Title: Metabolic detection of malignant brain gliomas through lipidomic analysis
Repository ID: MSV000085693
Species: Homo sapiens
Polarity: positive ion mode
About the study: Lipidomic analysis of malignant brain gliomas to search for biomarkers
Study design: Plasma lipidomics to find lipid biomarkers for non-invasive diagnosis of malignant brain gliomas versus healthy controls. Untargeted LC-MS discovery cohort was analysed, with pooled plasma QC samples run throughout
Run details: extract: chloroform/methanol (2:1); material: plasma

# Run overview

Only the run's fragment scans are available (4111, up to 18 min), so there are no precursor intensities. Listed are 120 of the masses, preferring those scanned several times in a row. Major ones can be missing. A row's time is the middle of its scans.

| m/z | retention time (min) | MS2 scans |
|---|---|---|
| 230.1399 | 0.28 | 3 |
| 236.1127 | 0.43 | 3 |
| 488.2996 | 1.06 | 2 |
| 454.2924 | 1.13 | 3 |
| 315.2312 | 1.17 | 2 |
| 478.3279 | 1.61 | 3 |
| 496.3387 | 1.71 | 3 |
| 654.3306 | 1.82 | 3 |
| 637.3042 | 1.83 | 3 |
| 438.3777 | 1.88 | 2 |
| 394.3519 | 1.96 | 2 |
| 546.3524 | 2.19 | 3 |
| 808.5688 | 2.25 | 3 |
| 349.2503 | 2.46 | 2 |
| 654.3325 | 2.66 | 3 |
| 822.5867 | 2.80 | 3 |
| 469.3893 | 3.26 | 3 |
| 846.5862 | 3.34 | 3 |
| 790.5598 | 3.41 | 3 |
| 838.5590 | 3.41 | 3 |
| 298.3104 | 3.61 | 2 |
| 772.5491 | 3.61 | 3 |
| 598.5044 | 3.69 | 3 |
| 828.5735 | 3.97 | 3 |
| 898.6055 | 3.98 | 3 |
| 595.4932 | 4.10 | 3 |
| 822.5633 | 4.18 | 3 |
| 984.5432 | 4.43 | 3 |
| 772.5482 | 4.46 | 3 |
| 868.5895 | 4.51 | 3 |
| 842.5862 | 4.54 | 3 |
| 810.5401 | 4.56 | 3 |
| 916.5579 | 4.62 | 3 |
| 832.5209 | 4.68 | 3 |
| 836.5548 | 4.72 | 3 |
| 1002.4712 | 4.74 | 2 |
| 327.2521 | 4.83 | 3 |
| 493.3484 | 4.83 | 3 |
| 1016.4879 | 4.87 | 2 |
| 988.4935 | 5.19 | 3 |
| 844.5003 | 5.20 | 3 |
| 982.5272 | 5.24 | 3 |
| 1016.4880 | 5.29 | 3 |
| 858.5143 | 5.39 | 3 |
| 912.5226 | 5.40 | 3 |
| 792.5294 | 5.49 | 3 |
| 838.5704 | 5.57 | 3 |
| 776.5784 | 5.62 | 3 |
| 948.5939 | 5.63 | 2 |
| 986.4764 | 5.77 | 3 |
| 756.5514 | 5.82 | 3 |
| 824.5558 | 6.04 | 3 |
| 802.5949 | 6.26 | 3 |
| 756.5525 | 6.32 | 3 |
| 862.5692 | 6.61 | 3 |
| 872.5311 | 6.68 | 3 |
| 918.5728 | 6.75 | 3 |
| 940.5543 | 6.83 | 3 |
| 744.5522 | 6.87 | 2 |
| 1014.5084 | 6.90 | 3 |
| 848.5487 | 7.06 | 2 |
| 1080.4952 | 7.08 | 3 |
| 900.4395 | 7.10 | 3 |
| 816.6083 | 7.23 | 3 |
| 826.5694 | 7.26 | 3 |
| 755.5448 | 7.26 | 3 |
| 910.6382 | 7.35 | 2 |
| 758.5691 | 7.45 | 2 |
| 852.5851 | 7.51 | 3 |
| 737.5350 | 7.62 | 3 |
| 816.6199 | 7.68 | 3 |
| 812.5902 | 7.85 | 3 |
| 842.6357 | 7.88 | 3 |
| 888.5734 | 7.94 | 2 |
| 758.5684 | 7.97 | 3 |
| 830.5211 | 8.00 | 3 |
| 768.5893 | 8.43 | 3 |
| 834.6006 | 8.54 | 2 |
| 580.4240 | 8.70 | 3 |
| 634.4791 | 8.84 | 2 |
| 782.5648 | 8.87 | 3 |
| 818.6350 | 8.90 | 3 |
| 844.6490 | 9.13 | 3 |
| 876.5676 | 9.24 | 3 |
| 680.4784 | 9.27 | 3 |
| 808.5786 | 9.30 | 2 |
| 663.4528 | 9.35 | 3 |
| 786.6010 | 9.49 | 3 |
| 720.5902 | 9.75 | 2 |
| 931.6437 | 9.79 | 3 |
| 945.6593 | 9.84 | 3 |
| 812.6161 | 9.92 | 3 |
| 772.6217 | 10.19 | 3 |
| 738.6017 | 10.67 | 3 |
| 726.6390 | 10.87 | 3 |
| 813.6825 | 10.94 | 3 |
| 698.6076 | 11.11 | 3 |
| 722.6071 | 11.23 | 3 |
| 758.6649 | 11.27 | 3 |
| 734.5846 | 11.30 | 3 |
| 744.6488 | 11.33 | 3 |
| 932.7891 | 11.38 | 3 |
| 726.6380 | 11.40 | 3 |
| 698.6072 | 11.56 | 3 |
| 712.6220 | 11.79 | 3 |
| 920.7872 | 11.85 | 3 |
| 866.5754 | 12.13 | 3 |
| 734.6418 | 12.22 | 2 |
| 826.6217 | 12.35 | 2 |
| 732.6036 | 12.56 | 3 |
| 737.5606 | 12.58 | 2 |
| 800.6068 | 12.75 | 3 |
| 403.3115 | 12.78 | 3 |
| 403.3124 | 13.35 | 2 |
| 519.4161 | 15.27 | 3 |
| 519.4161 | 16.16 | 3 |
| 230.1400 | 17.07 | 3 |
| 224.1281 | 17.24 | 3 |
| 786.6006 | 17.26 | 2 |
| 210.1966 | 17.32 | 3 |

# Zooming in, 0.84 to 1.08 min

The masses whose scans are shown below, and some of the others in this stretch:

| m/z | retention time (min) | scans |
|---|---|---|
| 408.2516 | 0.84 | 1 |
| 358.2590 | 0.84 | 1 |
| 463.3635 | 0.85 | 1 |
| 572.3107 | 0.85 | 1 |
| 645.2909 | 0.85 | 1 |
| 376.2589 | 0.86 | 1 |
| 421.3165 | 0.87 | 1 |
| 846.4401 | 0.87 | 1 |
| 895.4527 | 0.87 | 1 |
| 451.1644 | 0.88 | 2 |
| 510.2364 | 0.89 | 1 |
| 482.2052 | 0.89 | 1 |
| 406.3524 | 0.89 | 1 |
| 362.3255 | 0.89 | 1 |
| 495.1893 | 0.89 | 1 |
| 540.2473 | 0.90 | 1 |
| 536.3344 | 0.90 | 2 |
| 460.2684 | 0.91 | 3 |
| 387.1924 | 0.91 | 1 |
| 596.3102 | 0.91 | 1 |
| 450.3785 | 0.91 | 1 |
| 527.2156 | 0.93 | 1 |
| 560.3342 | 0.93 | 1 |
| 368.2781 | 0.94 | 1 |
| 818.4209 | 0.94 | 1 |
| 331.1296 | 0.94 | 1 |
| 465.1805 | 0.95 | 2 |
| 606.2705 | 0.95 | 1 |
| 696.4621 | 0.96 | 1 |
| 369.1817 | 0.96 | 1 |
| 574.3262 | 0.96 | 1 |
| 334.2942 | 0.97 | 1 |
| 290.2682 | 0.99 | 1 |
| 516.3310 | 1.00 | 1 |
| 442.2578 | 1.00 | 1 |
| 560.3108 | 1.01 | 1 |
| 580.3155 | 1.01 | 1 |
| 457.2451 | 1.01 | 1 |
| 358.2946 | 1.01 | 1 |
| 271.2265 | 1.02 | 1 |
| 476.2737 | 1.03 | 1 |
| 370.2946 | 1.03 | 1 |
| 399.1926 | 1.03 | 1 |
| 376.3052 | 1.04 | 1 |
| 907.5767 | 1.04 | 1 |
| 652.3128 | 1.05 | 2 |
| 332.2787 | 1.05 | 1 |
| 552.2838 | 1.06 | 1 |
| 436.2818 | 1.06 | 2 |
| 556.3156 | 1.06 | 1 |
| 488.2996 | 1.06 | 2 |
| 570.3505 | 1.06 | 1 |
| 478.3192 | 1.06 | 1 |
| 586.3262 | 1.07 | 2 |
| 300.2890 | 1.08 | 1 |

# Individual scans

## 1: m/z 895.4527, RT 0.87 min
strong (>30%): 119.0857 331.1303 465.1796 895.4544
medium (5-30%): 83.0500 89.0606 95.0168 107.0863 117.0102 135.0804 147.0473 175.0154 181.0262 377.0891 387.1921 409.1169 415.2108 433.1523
By mass alone: 119.0857 C9H11+, 107.0863 C8H11+, 89.0606 C4H9O2+, 83.0500 C5H7O+.

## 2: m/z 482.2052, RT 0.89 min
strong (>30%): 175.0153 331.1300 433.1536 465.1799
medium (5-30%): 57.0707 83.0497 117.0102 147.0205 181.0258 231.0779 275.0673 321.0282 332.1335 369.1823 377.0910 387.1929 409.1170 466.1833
Ion formula probably C20H38NO8P2+.
Assigned peaks:
- 465.1799 C20H35O8P2+ loss of NH3
- 433.1536 C19H31O7P2+
- 409.1170 C16H27O8P2+ loss of C4H11N
- 369.1823 C19H30O5P+
- 231.0779 C10H16O4P+
- 181.0258 C5H10O5P+
- 175.0153 C6H8O4P+
- 147.0205 C5H8O3P+
- 83.0497 C5H7O+
- 57.0707 C4H9+

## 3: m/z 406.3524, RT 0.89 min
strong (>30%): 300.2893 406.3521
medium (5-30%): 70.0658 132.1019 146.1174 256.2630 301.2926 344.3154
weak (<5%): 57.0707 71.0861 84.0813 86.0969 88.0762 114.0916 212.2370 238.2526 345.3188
[M+H]+ of C22H47NO5; a weak lead is CCCCCCCCCCCCN(CCOCCO)CCOCCOCCO or something close to it. Likely class: Organonitrogen compounds.
Assigned peaks:
- 406.3521 C22H48NO5+ precursor
- 344.3154 C20H42NO3+ loss of C2H6O2
- 300.2893 C18H38NO2+ loss of C4H10O3
- 256.2630 C16H34NO+ loss of C6H14O4
- 212.2370 C14H30N+ loss of C8H18O5
- 146.1174 C7H16NO2+
- 132.1019 C6H14NO2+
- 114.0916 C6H12NO+
- 88.0762 C4H10NO+
- 86.0969 C5H12N+
- 84.0813 C5H10N+
- 71.0861 C5H11+
- 70.0658 C4H8N+
- 57.0707 C4H9+

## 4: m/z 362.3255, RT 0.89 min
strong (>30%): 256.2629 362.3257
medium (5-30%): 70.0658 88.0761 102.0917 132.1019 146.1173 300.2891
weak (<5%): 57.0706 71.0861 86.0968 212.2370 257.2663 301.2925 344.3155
[M+H]+ of C20H43NO4; a weak lead is CCCCCCCCCCCCN(CCOCCO)CCOCCO or something close to it. Likely class: Organonitrogen compounds.
Assigned peaks:
- 362.3257 C20H44NO4+ precursor
- 344.3155 C20H42NO3+ loss of H2O
- 300.2891 C18H38NO2+ loss of C2H6O2
- 256.2629 C16H34NO+ loss of C4H10O3
- 212.2370 C14H30N+ loss of C6H14O4
- 146.1173 C7H16NO2+
- 132.1019 C6H14NO2+
- 102.0917 C5H12NO+
- 88.0761 C4H10NO+
- 86.0968 C5H12N+
- 71.0861 C5H11+
- 70.0658 C4H8N+
- 57.0706 C4H9+

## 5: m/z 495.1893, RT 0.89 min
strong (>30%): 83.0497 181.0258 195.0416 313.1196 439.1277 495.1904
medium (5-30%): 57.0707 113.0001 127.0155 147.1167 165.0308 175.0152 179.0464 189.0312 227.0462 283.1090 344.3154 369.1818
Candidate ion formulas, none certain: C21H37O9P2+, score 0.22. Mass differences fit C4H8 to 439.1277. By mass alone: 57.0707 C4H9+.

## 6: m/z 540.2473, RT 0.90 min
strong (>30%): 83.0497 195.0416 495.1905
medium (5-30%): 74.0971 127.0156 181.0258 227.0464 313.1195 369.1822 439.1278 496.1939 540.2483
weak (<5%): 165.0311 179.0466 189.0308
Mass differences fit C2H7N to 495.1905. By mass alone: 74.0971 C4H12N+.

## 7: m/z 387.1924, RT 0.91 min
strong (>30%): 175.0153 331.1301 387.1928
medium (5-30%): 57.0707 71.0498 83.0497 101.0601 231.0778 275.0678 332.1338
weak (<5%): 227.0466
Ion formula probably C21H27N2O5+.
Assigned peaks:
- 387.1928 C21H27N2O5+ precursor
- 331.1301 C17H19N2O5+ loss of C4H8
- 275.0678 C13H11N2O5+ loss of C8H16
- 231.0778 C12H11N2O3+ loss of C9H16O2
- 227.0466 C12H7N2O3+ loss of C9H20O2
- 101.0601 C5H9O2+
- 83.0497 C5H7O+
- 71.0498 C4H7O+
- 57.0707 C4H9+

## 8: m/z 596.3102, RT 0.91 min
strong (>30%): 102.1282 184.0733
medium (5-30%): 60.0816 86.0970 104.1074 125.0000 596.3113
Ion formula probably C26H53ClNNaO8P+. Another ion of the same compound would help confirm this.
Assigned peaks:
- 596.3113 C26H53ClNNaO8P+ precursor
- 104.1074 C5H14NO+
- 102.1282 C6H16N+
- 86.0970 C5H12N+
- 60.0816 C3H10N+

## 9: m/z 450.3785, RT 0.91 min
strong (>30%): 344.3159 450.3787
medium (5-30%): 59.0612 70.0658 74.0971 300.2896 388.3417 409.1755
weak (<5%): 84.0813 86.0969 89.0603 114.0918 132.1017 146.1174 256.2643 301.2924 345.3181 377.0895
[M+H]+ of C24H51NO6; a weak lead is CCCCCCCCCCCCN(CCOCCOCCO)CCOCCOCCO or something close to it.
Possible structures for C24H51NO6 [M+H]+ (probability):
- CCCCCCCCCCCCN(CCOCCOCCO)CCOCCOCCO 0.40
- CCCCCCCCCCCCN(CCOCCO)CCOCCOCCOCCO (in silico) 0.04
- none of these 0.56
Assigned peaks:
- 450.3787 C24H52NO6+ precursor
- 388.3417 C22H46NO4+ loss of C2H6O2
- 344.3159 C20H42NO3+ loss of C4H10O3
- 300.2896 C18H38NO2+ loss of C6H14O4
- 256.2643 C16H34NO+ loss of C8H18O5
- 146.1174 C7H16NO2+
- 132.1017 C6H14NO2+
- 114.0918 C6H12NO+
- 86.0969 C5H12N+
- 84.0813 C5H10N+
- 74.0971 C4H12N+
- 70.0658 C4H8N+

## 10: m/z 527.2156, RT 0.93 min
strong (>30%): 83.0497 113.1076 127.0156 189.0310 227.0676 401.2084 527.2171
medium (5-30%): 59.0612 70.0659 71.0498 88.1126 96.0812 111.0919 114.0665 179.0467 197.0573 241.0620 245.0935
Likely formula C22H40O10P2 ([M+H]+, ion C22H41O10P2+).
Possible structures for C22H40O10P2 [M+H]+ (probability):
- COP(=O)(OC)OCC(CO)(CO)COP(=O)(OC)Oc1ccc(C(C)(C)C)cc1C(C)(C)C (in silico) 0.13
- COP(=O)(OC)OCC(CO)(CO)COP(=O)(OC)Oc1c(C(C)(C)C)cccc1C(C)(C)C (in silico) 0.04
- none of these 0.83
Assigned peaks:
- 527.2171 C22H41O10P2+ precursor
- 401.2084 C20H34O6P+ loss of C2H7O4P
- 245.0935 C11H18O4P+
- 241.0620 C11H14O4P+
- 227.0676 C7H16O6P+
- 197.0573 C6H14O5P+
- 189.0310 C7H10O4P+
- 179.0467 C6H12O4P+
- 127.0156 C2H8O4P+
- 83.0497 C5H7O+
- 71.0498 C4H7O+

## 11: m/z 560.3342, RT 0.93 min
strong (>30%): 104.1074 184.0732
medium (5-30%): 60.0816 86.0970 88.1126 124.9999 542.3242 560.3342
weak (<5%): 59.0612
Likely formula C28H50NO8P ([M+H]+, ion C28H51NO8P+). Likely class: Glycerophospholipids.
Assigned peaks:
- 560.3342 C28H51NO8P+ precursor
- 542.3242 C28H49NO7P+ loss of H2O
- 124.9999 C2H6O4P+
- 104.1074 C5H14NO+
- 88.1126 C5H14N+
- 86.0970 C5H12N+
- 60.0816 C3H10N+

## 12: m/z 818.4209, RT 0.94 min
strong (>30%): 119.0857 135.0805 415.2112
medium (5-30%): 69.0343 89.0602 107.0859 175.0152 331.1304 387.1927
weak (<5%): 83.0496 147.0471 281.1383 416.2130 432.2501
By mass alone: 119.0857 C9H11+, 107.0859 C8H11+, 89.0602 C4H9O2+.

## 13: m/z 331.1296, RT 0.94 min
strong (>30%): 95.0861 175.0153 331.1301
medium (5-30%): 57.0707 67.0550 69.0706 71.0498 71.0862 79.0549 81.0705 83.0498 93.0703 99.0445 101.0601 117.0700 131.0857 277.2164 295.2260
Ion formula probably C12H24N2NaO5S+. This spectrum alone may not be enough to confirm it.
Assigned peaks:
- 331.1301 C12H24N2NaO5S+ precursor
- 131.0857 C10H11+
- 117.0700 C9H9+
- 101.0601 C5H9O2+
- 99.0445 C5H7O2+
- 95.0861 C7H11+
- 93.0703 C7H9+
- 83.0498 C5H7O+
- 81.0705 C6H9+
- 79.0549 C6H7+
- 71.0862 C5H11+
- 71.0498 C4H7O+
- 69.0706 C5H9+
- 67.0550 C5H7+
- 57.0707 C4H9+

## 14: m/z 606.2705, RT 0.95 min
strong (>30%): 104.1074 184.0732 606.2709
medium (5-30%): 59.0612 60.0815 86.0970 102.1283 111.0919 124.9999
By mass alone: 111.0919 C6H11N2+, 104.1074 C5H14NO+, 102.1283 C6H16N+, 86.0970 C5H12N+, 60.0815 C3H10N+, 59.0612 C2H7N2+. Possible markers: 104.1074 (choline).

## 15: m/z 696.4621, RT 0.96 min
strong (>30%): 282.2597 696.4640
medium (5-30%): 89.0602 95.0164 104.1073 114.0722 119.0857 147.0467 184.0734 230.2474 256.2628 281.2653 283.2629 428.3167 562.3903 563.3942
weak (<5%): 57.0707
By mass alone: 119.0857 C9H11+, 104.1073 C5H14NO+, 89.0602 C4H9O2+.

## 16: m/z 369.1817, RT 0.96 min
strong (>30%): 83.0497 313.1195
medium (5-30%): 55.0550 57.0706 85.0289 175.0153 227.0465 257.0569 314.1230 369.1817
Candidate ion formulas, none certain: C19H30O5P+, score 0.54; C21H25N2O4+, score 0.16. The first would be C19H29O5P as [M+H]+. If C19H30O5P+: peaks explained: 313.1195 C15H22O5P+, 257.0569 C11H14O5P+, 227.0465 C10H12O4P+, 175.0153 C6H8O4P+, 85.0289 C4H5O2+, 83.0497 C5H7O+, 57.0706 C4H9+, 55.0550 C4H7+. Mass differences fit C4H8 to 313.1195.

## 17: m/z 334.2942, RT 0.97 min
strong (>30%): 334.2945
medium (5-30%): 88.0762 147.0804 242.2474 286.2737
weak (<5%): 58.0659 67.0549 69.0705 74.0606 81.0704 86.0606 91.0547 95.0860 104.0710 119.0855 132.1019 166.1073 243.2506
Ion formula probably C18H40NO4+.
Assigned peaks:
- 334.2945 C18H40NO4+ precursor
- 286.2737 C17H36NO2+ loss of CH4O2
- 242.2474 C15H32NO+ loss of C3H8O3
- 166.1073 C6H16NO4+ loss of C12H24
- 132.1019 C6H14NO2+
- 119.0855 C9H11+
- 104.0710 C4H10NO2+
- 95.0860 C7H11+
- 91.0547 C7H7+
- 88.0762 C4H10NO+
- 86.0606 C4H8NO+
- 81.0704 C6H9+
- 74.0606 C3H8NO+
- 69.0705 C5H9+
- 67.0549 C5H7+
- 58.0659 C3H8N+

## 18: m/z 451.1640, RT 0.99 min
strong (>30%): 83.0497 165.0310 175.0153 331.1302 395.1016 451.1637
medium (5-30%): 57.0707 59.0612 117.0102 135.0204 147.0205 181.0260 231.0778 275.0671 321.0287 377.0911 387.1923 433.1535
Ion formula probably C19H33O8P2+.
Assigned peaks:
- 451.1637 C19H33O8P2+ precursor
- 433.1535 C19H31O7P2+ loss of H2O
- 395.1016 C15H25O8P2+ loss of C4H8
- 377.0911 C15H23O7P2+ loss of C4H10O
- 321.0287 C11H15O7P2+ loss of C8H18O
- 231.0778 C10H16O4P+
- 181.0260 C5H10O5P+
- 175.0153 C6H8O4P+
- 165.0310 C5H10O4P+
- 147.0205 C5H8O3P+
- 135.0204 C4H8O3P+
- 83.0497 C5H7O+
- 57.0707 C4H9+

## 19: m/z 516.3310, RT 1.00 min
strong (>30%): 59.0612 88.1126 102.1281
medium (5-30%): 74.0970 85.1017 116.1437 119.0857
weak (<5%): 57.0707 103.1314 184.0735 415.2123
By mass alone: 119.0857 C9H11+, 116.1437 C7H18N+, 102.1281 C6H16N+, 88.1126 C5H14N+, 85.1017 C6H13+, 74.0970 C4H12N+, 59.0612 C2H7N2+.

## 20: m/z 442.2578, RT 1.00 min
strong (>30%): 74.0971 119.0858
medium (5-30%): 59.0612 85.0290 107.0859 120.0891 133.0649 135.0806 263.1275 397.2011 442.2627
By mass alone: 119.0858 C9H11+, 107.0859 C8H11+, 85.0290 C4H5O2+, 74.0971 C4H12N+, 59.0612 C2H7N2+.

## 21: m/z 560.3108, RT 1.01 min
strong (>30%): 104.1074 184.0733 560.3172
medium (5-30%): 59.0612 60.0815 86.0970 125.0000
By mass alone: 104.1074 C5H14NO+, 86.0970 C5H12N+, 60.0815 C3H10N+, 59.0612 C2H7N2+. Possible markers: 104.1074 (choline).

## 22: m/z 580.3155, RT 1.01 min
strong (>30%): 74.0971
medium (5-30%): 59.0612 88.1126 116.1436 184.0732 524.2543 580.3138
By mass alone: 116.1436 C7H18N+, 88.1126 C5H14N+, 74.0971 C4H12N+, 59.0612 C2H7N2+.

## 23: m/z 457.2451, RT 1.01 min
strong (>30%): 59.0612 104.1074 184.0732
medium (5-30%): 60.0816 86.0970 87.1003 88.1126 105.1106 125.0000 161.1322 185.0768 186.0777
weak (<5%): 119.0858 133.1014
Candidate ion formulas, none certain: C22H38N2O6P+, score 0.17. By mass alone: 104.1074 C5H14NO+, 88.1126 C5H14N+, 86.0970 C5H12N+, 60.0816 C3H10N+, 59.0612 C2H7N2+. Possible markers: 104.1074 (choline).

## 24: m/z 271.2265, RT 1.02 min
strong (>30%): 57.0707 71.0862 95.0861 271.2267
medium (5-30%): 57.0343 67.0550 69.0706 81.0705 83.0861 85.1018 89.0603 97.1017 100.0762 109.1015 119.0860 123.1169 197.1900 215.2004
Tentatively the lipid MG 13:0 (C16H32O4, [M+H-H2O]+).
Assigned peaks:
- 271.2267 C16H31O3+ precursor
- 215.2004 C13H27O2+ loss of C3H4O
- 197.1900 C13H25O+ loss of C3H6O2
- 123.1169 C9H15+ loss of C7H16O3
- 119.0860 C9H11+
- 109.1015 C8H13+ loss of C8H18O3
- 97.1017 C7H13+ loss of C9H18O3
- 95.0861 C7H11+ loss of C9H20O3
- 85.1018 C6H13+ loss of C10H18O3
- 83.0861 C6H11+ loss of C10H20O3
- 81.0705 C6H9+ loss of C10H22O3
- 71.0862 C5H11+
- 69.0706 C5H9+
- 67.0550 C5H7+
- 57.0707 C4H9+
- 57.0343 C3H5O+

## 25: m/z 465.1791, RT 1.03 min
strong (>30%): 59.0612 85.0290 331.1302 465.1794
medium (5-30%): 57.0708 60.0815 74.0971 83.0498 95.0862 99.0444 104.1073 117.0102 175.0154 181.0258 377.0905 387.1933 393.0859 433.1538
Ion formula probably C20H35O8P2+. Another ion of the same compound would help confirm this.

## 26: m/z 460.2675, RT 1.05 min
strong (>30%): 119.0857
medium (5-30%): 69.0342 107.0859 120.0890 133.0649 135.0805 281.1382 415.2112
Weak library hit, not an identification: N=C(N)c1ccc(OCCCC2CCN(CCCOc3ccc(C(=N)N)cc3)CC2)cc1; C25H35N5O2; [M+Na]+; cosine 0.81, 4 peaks. Mass differences fit C2H7N to 415.2112. By mass alone: 119.0857 C9H11+, 107.0859 C8H11+.

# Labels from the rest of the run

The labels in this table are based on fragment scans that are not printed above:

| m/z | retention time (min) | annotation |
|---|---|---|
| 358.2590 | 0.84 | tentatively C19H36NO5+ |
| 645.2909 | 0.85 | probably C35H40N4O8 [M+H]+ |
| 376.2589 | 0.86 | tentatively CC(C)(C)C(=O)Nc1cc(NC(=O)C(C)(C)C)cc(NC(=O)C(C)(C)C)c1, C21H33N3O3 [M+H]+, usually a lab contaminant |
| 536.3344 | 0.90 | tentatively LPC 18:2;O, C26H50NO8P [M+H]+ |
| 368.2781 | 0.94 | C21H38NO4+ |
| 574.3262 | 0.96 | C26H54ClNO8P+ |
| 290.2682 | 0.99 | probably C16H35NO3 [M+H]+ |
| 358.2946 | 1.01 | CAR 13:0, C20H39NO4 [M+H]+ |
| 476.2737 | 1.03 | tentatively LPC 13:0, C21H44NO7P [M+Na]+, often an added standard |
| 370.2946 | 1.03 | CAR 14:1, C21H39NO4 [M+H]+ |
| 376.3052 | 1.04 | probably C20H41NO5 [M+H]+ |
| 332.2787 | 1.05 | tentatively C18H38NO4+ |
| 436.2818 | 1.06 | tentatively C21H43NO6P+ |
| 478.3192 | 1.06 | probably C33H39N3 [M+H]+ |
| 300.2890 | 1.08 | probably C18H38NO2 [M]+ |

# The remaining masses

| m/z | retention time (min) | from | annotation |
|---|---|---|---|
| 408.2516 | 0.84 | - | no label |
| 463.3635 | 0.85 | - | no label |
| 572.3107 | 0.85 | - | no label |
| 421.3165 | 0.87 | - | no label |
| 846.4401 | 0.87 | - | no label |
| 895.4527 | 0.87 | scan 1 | no label |
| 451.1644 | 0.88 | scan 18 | tentatively C19H33O8P2+ |
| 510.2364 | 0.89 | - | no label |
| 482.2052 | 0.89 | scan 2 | tentatively C20H38NO8P2+ |
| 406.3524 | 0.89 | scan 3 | tentatively CCCCCCCCCCCCN(CCOCCO)CCOCCOCCO or an isomer, C22H47NO5 [M+H]+, usually a lab contaminant |
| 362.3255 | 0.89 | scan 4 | tentatively CCCCCCCCCCCCN(CCOCCO)CCOCCO or an isomer, C20H43NO4 [M+H]+, usually a lab contaminant |
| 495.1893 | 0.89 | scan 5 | no label |
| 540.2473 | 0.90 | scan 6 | no label |
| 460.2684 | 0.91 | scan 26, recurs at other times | no label (perhaps background, or a peak's tail) |
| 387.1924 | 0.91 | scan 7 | tentatively C21H27N2O5+ |
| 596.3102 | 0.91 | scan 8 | tentatively C26H53ClNNaO8P+ |
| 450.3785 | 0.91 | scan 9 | tentatively CCCCCCCCCCCCN(CCOCCOCCO)CCOCCOCCO or an isomer, C24H51NO6 [M+H]+, usually a lab contaminant |
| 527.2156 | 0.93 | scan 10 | probably C22H40O10P2 [M+H]+ |
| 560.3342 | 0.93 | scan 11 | probably C28H50NO8P [M+H]+ |
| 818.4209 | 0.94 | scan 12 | no label |
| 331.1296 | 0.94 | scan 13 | tentatively C12H24N2NaO5S+ |
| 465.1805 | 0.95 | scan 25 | tentatively C20H35O8P2+ |
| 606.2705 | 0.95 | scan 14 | no label |
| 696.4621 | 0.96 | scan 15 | no label |
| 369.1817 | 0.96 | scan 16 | no label |
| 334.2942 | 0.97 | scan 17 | tentatively C18H40NO4+ |
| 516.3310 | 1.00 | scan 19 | no label |
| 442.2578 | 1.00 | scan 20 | no label |
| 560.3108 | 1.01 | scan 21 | no label |
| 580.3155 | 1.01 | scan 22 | no label |
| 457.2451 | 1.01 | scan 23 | no label |
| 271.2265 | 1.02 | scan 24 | tentatively MG 13:0, C16H32O4 [M+H-H2O]+, often an added standard |
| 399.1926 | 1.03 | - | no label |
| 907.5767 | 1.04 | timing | probably [2M+H]+ of the molecule that gives 476.2737 (tentatively LPC 13:0), often an added standard |
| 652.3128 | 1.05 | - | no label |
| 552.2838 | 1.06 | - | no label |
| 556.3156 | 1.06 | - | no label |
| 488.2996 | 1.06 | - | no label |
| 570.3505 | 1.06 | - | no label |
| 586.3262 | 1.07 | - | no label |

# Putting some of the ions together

- At 1.03 min, 2 masses probably come from one molecule, tentatively LPC 13:0 (C21H44NO7P), often an added standard: 476.2737 [M+Na]+ and 907.5767 [2M+H]+.